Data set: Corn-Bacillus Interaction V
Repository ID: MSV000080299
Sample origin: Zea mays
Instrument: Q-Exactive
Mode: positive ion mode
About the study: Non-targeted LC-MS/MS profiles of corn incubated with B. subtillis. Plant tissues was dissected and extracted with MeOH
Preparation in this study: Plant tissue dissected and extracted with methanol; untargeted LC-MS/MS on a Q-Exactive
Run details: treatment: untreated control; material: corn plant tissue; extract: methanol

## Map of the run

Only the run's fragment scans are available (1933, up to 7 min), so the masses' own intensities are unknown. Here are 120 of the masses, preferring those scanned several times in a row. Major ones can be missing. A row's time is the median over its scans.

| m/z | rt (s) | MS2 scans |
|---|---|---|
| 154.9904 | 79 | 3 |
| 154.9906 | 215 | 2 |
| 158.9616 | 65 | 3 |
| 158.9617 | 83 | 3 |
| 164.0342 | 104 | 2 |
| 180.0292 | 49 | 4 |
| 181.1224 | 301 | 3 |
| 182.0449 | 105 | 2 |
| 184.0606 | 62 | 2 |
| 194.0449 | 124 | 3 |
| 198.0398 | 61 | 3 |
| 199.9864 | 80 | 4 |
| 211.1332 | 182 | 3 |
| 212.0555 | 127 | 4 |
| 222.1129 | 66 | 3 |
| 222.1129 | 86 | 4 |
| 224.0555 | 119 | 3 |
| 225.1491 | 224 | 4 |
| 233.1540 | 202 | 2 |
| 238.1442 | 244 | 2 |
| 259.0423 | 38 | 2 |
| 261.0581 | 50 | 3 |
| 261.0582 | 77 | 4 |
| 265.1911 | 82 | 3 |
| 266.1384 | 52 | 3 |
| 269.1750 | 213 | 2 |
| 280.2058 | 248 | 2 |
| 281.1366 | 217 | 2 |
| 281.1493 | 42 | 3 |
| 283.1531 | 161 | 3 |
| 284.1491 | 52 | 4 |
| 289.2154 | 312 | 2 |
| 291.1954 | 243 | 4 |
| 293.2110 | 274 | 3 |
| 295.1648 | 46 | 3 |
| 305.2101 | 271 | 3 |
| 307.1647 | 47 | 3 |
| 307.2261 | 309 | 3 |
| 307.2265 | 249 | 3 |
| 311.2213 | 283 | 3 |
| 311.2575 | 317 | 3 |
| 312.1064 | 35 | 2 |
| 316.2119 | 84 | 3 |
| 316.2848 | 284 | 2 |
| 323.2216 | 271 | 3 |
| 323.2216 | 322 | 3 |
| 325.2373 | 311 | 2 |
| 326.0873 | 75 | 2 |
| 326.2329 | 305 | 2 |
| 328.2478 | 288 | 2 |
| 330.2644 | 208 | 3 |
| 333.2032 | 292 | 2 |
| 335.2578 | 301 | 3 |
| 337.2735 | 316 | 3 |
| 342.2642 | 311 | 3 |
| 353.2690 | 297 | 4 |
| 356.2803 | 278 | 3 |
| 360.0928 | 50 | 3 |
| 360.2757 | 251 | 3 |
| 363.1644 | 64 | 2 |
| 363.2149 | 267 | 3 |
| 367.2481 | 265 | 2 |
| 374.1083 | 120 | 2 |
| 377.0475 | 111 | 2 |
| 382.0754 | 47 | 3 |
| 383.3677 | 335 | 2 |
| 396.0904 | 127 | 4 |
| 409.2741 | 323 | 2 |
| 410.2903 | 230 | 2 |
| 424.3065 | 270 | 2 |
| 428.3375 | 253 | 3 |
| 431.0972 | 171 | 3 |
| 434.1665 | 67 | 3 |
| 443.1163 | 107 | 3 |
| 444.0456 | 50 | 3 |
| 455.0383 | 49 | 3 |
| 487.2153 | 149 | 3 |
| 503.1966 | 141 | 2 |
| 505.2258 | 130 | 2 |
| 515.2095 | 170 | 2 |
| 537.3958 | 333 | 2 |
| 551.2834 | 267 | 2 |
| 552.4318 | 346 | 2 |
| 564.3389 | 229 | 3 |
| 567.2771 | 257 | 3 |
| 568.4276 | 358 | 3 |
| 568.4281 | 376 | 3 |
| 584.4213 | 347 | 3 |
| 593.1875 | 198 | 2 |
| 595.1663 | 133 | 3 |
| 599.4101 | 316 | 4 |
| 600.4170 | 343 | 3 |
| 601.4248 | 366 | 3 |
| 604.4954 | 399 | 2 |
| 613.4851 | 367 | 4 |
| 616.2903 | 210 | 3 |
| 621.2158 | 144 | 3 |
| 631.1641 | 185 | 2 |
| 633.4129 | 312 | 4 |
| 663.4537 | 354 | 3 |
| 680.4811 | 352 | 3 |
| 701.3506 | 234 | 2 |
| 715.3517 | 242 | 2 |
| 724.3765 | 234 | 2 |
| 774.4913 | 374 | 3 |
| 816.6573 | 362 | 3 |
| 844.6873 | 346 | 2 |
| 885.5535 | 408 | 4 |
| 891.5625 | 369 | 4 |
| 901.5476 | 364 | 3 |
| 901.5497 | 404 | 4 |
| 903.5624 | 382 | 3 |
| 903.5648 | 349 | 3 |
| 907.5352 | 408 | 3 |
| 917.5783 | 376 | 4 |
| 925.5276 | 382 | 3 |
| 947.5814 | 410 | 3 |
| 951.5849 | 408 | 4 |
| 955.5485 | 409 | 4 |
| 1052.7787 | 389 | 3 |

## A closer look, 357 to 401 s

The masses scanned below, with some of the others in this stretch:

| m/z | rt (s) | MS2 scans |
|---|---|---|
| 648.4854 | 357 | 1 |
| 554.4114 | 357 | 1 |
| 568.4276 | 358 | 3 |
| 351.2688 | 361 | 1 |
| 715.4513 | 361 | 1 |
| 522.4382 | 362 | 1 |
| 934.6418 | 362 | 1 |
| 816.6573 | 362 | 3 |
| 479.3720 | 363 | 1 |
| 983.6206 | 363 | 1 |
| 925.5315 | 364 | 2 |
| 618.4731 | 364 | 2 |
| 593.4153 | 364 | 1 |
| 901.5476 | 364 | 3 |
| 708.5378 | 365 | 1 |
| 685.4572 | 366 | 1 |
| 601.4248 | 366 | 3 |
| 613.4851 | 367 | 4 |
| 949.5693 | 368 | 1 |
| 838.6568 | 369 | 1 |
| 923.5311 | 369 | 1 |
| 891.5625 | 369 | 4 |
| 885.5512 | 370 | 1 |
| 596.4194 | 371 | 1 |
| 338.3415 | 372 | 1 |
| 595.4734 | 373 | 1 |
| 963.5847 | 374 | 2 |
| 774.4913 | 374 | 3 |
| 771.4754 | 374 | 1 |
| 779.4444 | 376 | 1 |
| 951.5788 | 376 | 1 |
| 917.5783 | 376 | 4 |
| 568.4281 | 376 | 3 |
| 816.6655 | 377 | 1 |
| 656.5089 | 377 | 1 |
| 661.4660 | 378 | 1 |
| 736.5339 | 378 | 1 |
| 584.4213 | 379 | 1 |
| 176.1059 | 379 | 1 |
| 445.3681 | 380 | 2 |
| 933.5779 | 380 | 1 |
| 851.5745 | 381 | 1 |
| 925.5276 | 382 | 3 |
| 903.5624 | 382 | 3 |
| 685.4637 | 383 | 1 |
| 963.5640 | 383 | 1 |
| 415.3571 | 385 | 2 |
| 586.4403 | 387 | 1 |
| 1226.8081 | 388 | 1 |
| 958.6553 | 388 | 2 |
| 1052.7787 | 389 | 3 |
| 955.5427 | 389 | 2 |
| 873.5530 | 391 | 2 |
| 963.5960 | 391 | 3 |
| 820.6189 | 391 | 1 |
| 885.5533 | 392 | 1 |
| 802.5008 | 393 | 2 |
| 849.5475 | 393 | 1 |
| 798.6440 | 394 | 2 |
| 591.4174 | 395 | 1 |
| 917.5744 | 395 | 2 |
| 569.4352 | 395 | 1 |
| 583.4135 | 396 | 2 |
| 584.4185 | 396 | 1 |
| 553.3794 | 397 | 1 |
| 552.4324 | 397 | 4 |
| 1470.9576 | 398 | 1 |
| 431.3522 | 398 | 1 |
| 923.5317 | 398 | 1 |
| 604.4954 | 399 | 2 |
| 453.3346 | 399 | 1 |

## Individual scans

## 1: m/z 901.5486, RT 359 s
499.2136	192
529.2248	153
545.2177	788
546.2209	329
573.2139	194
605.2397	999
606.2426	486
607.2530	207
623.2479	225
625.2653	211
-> Ion C55H73N4O7+, likely [M+H]+ of C55H72N4O7; structure open. (p = 0.77).
Fragment ions: 625.2653: C35H37N4O7+ | 623.2479: C35H35N4O7+ | 607.2530: C35H35N4O6+ | 605.2397: C35H33N4O6+ | 573.2139: C34H29N4O5+ | 545.2177: C33H29N4O4+

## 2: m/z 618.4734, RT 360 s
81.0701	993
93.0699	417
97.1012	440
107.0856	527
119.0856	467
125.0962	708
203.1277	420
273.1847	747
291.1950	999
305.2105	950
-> Candidate ion formulas, none certain: C37H64NO6+, score 0.82. The first would be C37H60O6 as [M+NH4]+. Under C37H64NO6+: assigned product ions: 305.2105 C19H29O3+, 291.1950 C18H27O3+, 273.1847 C18H25O2+, 203.1277 C10H19O4+, 125.0962 C8H13O+, 119.0856 C9H11+, 107.0856 C8H11+, 97.1012 C7H13+, 93.0699 C7H9+, 81.0701 C6H9+.

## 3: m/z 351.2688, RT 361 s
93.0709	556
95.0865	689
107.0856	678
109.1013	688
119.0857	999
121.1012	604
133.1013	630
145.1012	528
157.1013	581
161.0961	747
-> Ion formula C25H35O+; adduct and structure open. (p = 1.00).
Fragment ions: 161.0961: C11H13O+ | 157.1013: C12H13+ | 145.1012: C11H13+ | 133.1013: C10H13+ | 119.0857: C9H11+ | 109.1013: C8H13+ | 107.0856: C8H11+ | 95.0865: C7H11+ | 93.0709: C7H9+

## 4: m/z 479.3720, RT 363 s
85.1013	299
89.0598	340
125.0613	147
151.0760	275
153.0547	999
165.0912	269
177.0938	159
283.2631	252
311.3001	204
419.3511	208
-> Ion C29H51O5+, likely [M+H]+ of C29H50O5; structure open. (p = 0.92).
Fragment ions: 419.3511: C27H47O3+ (loss of C2H4O2) | 283.2631: C18H35O2+ | 165.0912: C10H13O2+ | 153.0547: C8H9O3+ | 151.0760: C9H11O2+ | 85.1013: C6H13+

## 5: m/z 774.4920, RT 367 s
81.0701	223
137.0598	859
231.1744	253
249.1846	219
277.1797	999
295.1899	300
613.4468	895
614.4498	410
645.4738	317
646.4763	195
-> Fragments with one fitting formula: 81.0701 C6H9+.

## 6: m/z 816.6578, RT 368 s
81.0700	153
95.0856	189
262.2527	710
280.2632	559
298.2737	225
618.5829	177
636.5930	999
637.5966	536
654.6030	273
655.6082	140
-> Ion C46H90NO10+, likely [M+H]+ of C46H89NO10; structure open. (p = 0.85).
Fragment ions: 654.6030: C40H80NO5+ | 636.5930: C40H78NO4+ | 618.5829: C40H76NO3+ | 298.2737: C18H36NO2+ | 280.2632: C18H34NO+ | 262.2527: C18H32N+ | 95.0856: C7H11+ | 81.0700: C6H9+

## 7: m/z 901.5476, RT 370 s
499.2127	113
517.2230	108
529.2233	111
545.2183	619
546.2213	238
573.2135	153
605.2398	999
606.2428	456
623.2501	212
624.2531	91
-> Ion C55H73N4O7+, likely [M+H]+ of C55H72N4O7; structure open. (p = 0.80). Class: Tetrapyrroles and derivatives.
Fragment ions: 623.2501: C35H35N4O7+ | 605.2398: C35H33N4O6+ | 573.2135: C34H29N4O5+ | 545.2183: C33H29N4O4+

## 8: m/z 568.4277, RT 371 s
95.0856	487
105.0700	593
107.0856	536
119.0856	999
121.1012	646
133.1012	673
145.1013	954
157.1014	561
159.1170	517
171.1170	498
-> Candidate ion formulas, none certain: C36H59NO2P+, score 0.15. Fragments with one fitting formula: 171.1170 C13H15+, 159.1170 C12H15+, 157.1014 C12H13+, 145.1013 C11H13+, 133.1012 C10H13+, 119.0856 C9H11+, 107.0856 C8H11+, 105.0700 C8H9+, 95.0856 C7H11+.

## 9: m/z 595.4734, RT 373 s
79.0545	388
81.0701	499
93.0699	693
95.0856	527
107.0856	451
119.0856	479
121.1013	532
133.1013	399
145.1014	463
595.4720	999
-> Ion formula C39H63O4+; adduct and structure open. (p = 1.00). Class: Glycerolipids.
Fragment ions: 595.4720: C39H63O4+ (precursor) | 145.1014: C11H13+ | 133.1013: C10H13+ | 119.0856: C9H11+ | 107.0856: C8H11+ | 95.0856: C7H11+ | 93.0699: C7H9+ | 81.0701: C6H9+ | 79.0545: C6H7+

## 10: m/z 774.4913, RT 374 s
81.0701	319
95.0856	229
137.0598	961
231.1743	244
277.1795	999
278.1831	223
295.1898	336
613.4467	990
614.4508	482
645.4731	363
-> Tentative composition C40H74KNNaO9+. Another ion of the same compound would help confirm this. (p = 0.65).
Fragment ions: 295.1898: C17H27O4+ | 277.1795: C17H25O3+ | 231.1743: C16H23O+ | 137.0598: C8H9O2+ | 95.0856: C7H11+ | 81.0701: C6H9+

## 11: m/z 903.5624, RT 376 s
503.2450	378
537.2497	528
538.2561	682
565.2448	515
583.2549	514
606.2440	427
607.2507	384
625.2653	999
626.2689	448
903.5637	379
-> Tentative composition C55H75N4O7+. This scan alone may not settle the call. (p = 0.72).
Fragment ions: 903.5637: C55H75N4O7+ (precursor) | 625.2653: C35H37N4O7+ | 583.2549: C33H35N4O6+ | 565.2448: C33H33N4O5+ | 538.2561: C29H36N3O7+ | 537.2497: C32H33N4O4+

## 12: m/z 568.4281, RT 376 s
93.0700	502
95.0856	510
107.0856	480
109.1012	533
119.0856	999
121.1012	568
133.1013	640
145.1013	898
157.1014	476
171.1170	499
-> Candidate ion formulas, none certain: C36H59NO2P+, score 0.15. Fragments with one fitting formula: 171.1170 C13H15+, 157.1014 C12H13+, 145.1013 C11H13+, 133.1013 C10H13+, 119.0856 C9H11+, 109.1012 C8H13+, 107.0856 C8H11+, 95.0856 C7H11+, 93.0700 C7H9+.

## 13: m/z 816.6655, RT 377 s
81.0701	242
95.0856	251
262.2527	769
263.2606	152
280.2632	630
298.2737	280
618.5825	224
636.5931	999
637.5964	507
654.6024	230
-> Fragments with one fitting formula: 95.0856 C7H11+, 81.0701 C6H9+.

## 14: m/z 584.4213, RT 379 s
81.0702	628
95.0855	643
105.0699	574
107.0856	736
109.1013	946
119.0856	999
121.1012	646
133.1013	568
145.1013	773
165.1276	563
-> Candidate ion formulas, none certain: C38H54N3O2+, score 0.12. Fragments with one fitting formula: 165.1276 C11H17O+, 145.1013 C11H13+, 133.1013 C10H13+, 119.0856 C9H11+, 109.1013 C8H13+, 107.0856 C8H11+, 105.0699 C8H9+, 95.0855 C7H11+, 81.0702 C6H9+.

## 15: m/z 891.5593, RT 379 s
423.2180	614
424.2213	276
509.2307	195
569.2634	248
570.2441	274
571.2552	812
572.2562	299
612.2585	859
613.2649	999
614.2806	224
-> Unassigned.

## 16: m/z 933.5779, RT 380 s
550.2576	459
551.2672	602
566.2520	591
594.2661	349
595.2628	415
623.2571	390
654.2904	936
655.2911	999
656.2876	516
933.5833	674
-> No annotation.

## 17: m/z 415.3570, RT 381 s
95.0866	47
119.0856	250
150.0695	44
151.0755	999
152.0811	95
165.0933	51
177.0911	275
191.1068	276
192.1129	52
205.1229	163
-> Ion formula C28H47O2+; adduct and structure open. (p = 0.94).
Chance of each structure for C28H46O2 [M+H]+: 0.23 CC(C)=CCCC(C)CCCC(C)CCCC1(C)CCc2cc(O)c(C)c(C)c2O1 | 0.16 CC(=CCCC1(C)CCc2c(C)c(O)cc(C)c2O1)CCCC(C)CCCC(C)C | 0.03 CC(=CCC1=C(C)C(=O)C=C(C)C1=O)CCCC(C)CCCC(C)CCCC(C)C | 0.58 something else
Fragment ions: 205.1229: C13H17O2+ | 191.1068: C12H15O2+ | 177.0911: C11H13O2+ | 151.0755: C9H11O2+ | 119.0856: C9H11+

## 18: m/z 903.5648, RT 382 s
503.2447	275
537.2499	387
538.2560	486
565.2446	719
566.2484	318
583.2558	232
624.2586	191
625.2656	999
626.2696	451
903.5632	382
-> Tentative composition C55H75N4O7+. This scan alone may not settle the call. (p = 0.72).
Fragment ions: 903.5632: C55H75N4O7+ (precursor) | 625.2656: C35H37N4O7+ | 624.2586: C35H36N4O7+• | 583.2558: C33H35N4O6+ | 565.2446: C33H33N4O5+ | 538.2560: C29H36N3O7+ | 537.2499: C32H33N4O4+

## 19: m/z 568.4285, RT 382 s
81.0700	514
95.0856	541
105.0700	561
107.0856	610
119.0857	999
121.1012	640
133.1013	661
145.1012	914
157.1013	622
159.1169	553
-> Candidate ion formulas, none certain: C36H59NO2P+, score 0.13. Fragments with one fitting formula: 159.1169 C12H15+, 157.1013 C12H13+, 145.1012 C11H13+, 133.1013 C10H13+, 119.0857 C9H11+, 107.0856 C8H11+, 105.0700 C8H9+, 95.0856 C7H11+, 81.0700 C6H9+.

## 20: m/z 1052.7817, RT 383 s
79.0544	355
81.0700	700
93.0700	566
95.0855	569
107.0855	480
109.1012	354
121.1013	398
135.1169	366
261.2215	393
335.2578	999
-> Fragments with one fitting formula: 135.1169 C10H15+, 109.1012 C8H13+, 107.0855 C8H11+, 95.0855 C7H11+, 93.0700 C7H9+, 81.0700 C6H9+, 79.0544 C6H7+.

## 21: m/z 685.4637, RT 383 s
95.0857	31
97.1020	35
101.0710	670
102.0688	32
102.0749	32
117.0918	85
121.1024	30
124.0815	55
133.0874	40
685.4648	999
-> Fragments with one fitting formula: 117.0918 C6H13O2+, 101.0710 C4H9N2O+, 97.1020 C7H13+.

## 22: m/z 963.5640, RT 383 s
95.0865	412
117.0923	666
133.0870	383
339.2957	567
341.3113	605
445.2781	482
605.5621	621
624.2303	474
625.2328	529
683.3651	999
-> Unknown.

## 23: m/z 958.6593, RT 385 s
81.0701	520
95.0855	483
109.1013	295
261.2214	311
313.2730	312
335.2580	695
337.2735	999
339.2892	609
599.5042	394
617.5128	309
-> Fragments with one fitting formula: 109.1013 C8H13+, 95.0855 C7H11+, 81.0701 C6H9+.

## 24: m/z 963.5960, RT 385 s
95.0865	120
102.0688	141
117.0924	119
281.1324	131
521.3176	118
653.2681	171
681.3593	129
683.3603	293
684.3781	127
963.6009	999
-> Unknown.

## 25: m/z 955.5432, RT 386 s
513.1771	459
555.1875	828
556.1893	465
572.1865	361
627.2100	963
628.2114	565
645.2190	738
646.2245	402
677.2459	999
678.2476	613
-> Not annotated.

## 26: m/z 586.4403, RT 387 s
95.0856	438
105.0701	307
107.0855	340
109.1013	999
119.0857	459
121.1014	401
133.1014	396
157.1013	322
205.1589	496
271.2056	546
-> Fragments with one fitting formula: 157.1013 C12H13+, 133.1014 C10H13+, 119.0857 C9H11+, 109.1013 C8H13+, 107.0855 C8H11+, 105.0701 C8H9+, 95.0856 C7H11+.

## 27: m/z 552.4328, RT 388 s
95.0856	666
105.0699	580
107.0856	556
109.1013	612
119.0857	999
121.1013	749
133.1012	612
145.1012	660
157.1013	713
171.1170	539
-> Fragments with one fitting formula: 171.1170 C13H15+, 157.1013 C12H13+, 145.1012 C11H13+, 133.1012 C10H13+, 119.0857 C9H11+, 109.1013 C8H13+, 107.0856 C8H11+, 105.0699 C8H9+, 95.0856 C7H11+.

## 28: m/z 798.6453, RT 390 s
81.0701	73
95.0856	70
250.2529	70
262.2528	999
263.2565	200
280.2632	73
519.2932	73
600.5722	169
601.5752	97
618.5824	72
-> A weak lead: HexCer 40:2;O3, C46H87NO9, [M+H]+. (p = 0.51).
Fragment ions: 618.5824: C40H76NO3+ | 601.5752: C37H77O5+ | 600.5722: C40H74NO2+ | 280.2632: C18H34NO+ | 262.2528: C18H32N+ | 250.2529: C17H32N+ | 95.0856: C7H11+ | 81.0701: C6H9+

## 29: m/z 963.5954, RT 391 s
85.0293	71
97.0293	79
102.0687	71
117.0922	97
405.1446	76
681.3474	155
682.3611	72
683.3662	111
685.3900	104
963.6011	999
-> Not annotated.

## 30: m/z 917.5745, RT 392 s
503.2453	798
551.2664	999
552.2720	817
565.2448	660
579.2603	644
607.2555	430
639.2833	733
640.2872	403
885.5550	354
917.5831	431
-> No annotation.

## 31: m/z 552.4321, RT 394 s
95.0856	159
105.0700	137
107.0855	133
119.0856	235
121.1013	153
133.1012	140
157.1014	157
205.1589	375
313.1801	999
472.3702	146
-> Fragments with one fitting formula: 157.1014 C12H13+, 133.1012 C10H13+, 119.0856 C9H11+, 107.0855 C8H11+, 105.0700 C8H9+, 95.0856 C7H11+.

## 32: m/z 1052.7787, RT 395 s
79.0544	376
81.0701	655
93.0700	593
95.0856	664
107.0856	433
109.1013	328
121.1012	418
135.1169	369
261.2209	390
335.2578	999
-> Fragments with one fitting formula: 135.1169 C10H15+, 109.1013 C8H13+, 107.0856 C8H11+, 95.0856 C7H11+, 93.0700 C7H9+, 81.0701 C6H9+, 79.0544 C6H7+.

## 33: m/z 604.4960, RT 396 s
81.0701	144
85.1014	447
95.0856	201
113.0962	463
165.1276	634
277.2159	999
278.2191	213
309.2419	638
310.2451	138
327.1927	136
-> Ion C37H66NO5+, likely [M+NH4]+ of C37H62O5; structure open. (p = 0.78).
Fragment ions: 309.2419: C19H33O3+ | 277.2159: C18H29O2+ | 165.1276: C11H17O+ | 113.0962: C7H13O+ | 95.0856: C7H11+ | 85.1014: C6H13+ | 81.0701: C6H9+

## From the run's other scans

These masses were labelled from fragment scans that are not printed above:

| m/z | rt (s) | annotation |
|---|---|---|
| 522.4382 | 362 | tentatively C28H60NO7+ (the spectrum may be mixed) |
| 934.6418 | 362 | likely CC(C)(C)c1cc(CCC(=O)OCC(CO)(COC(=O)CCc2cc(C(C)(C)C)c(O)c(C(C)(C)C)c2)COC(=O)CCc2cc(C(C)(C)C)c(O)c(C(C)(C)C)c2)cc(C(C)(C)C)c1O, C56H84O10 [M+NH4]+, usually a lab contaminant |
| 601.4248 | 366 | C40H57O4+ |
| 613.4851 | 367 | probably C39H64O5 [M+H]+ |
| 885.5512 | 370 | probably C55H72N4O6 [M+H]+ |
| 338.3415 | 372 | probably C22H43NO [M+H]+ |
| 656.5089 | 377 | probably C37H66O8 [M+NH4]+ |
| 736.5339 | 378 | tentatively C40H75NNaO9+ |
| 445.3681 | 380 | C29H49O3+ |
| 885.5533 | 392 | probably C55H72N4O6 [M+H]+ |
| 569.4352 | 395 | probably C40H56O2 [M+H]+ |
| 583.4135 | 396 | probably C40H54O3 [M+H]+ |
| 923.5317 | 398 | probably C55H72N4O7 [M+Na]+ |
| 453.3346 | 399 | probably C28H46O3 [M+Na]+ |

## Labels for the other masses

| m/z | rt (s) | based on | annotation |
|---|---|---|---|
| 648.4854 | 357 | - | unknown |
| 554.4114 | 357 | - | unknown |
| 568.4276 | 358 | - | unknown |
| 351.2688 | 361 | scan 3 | C25H35O+ |
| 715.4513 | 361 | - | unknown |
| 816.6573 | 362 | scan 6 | probably C46H89NO10 [M+H]+ |
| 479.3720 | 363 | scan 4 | probably C29H50O5 [M+H]+ |
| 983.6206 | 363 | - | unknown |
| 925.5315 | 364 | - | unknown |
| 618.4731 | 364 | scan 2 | unknown |
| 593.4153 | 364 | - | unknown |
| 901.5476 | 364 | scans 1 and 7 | probably C55H72N4O7 [M+H]+ |
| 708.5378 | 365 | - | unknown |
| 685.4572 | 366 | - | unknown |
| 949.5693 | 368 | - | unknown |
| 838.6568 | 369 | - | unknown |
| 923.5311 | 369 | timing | probably [M+Na]+ of the molecule that gives 901.5476 (C55H72N4O7) |
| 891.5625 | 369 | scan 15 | unknown |
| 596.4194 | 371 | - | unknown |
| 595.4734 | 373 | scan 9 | C39H63O4+ |
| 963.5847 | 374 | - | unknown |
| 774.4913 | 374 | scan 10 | tentatively C40H74KNNaO9+ |
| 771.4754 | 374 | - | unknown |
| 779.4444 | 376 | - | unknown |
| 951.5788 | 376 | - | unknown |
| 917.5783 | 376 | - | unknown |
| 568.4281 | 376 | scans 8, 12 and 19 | unknown |
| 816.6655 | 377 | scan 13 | unknown |
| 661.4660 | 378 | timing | probably [M+Na]+ of the molecule that gives 656.5089 (C37H66O8) |
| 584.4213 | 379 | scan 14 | unknown |
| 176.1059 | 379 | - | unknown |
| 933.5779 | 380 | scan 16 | unknown |
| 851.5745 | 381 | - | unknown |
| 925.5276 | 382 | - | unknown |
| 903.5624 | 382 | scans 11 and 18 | tentatively C55H75N4O7+ |
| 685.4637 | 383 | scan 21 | unknown |
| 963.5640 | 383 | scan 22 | unknown |
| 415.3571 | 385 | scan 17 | C28H47O2+ |
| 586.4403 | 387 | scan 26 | unknown |
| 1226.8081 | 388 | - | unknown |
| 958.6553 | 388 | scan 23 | unknown |
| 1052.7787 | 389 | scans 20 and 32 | unknown |
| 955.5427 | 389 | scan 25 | unknown |
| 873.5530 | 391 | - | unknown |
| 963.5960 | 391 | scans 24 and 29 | unknown |
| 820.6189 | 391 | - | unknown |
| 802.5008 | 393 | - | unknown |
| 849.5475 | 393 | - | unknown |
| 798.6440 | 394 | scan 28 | tentatively HexCer 40:2;O3, C46H87NO9 [M+H]+ |
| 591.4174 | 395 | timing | probably [M+Na]+ of the molecule that gives 569.4352 (C40H56O2) |
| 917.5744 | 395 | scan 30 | unknown |
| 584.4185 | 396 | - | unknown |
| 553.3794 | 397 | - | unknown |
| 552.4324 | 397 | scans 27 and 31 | unknown |
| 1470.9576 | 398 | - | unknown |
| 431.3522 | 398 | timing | probably [M+H]+ of the molecule that gives 453.3346 (C28H46O3) |
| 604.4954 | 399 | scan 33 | probably C37H62O5 [M+NH4]+ |

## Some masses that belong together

- At 364 s, 2 masses probably come from one molecule, C55H72N4O7: 901.5476 [M+H]+ and 923.5311 [M+Na]+.
- At 377 s, 2 masses probably come from one molecule, C37H66O8: 656.5089 [M+NH4]+ and 661.4660 [M+Na]+.
- At 395 s, 2 masses probably come from one molecule, C40H56O2: 569.4352 [M+H]+ and 591.4174 [M+Na]+.
- At 399 s, 2 masses probably come from one molecule, C28H46O3: 453.3346 [M+Na]+ and 431.3522 [M+H]+.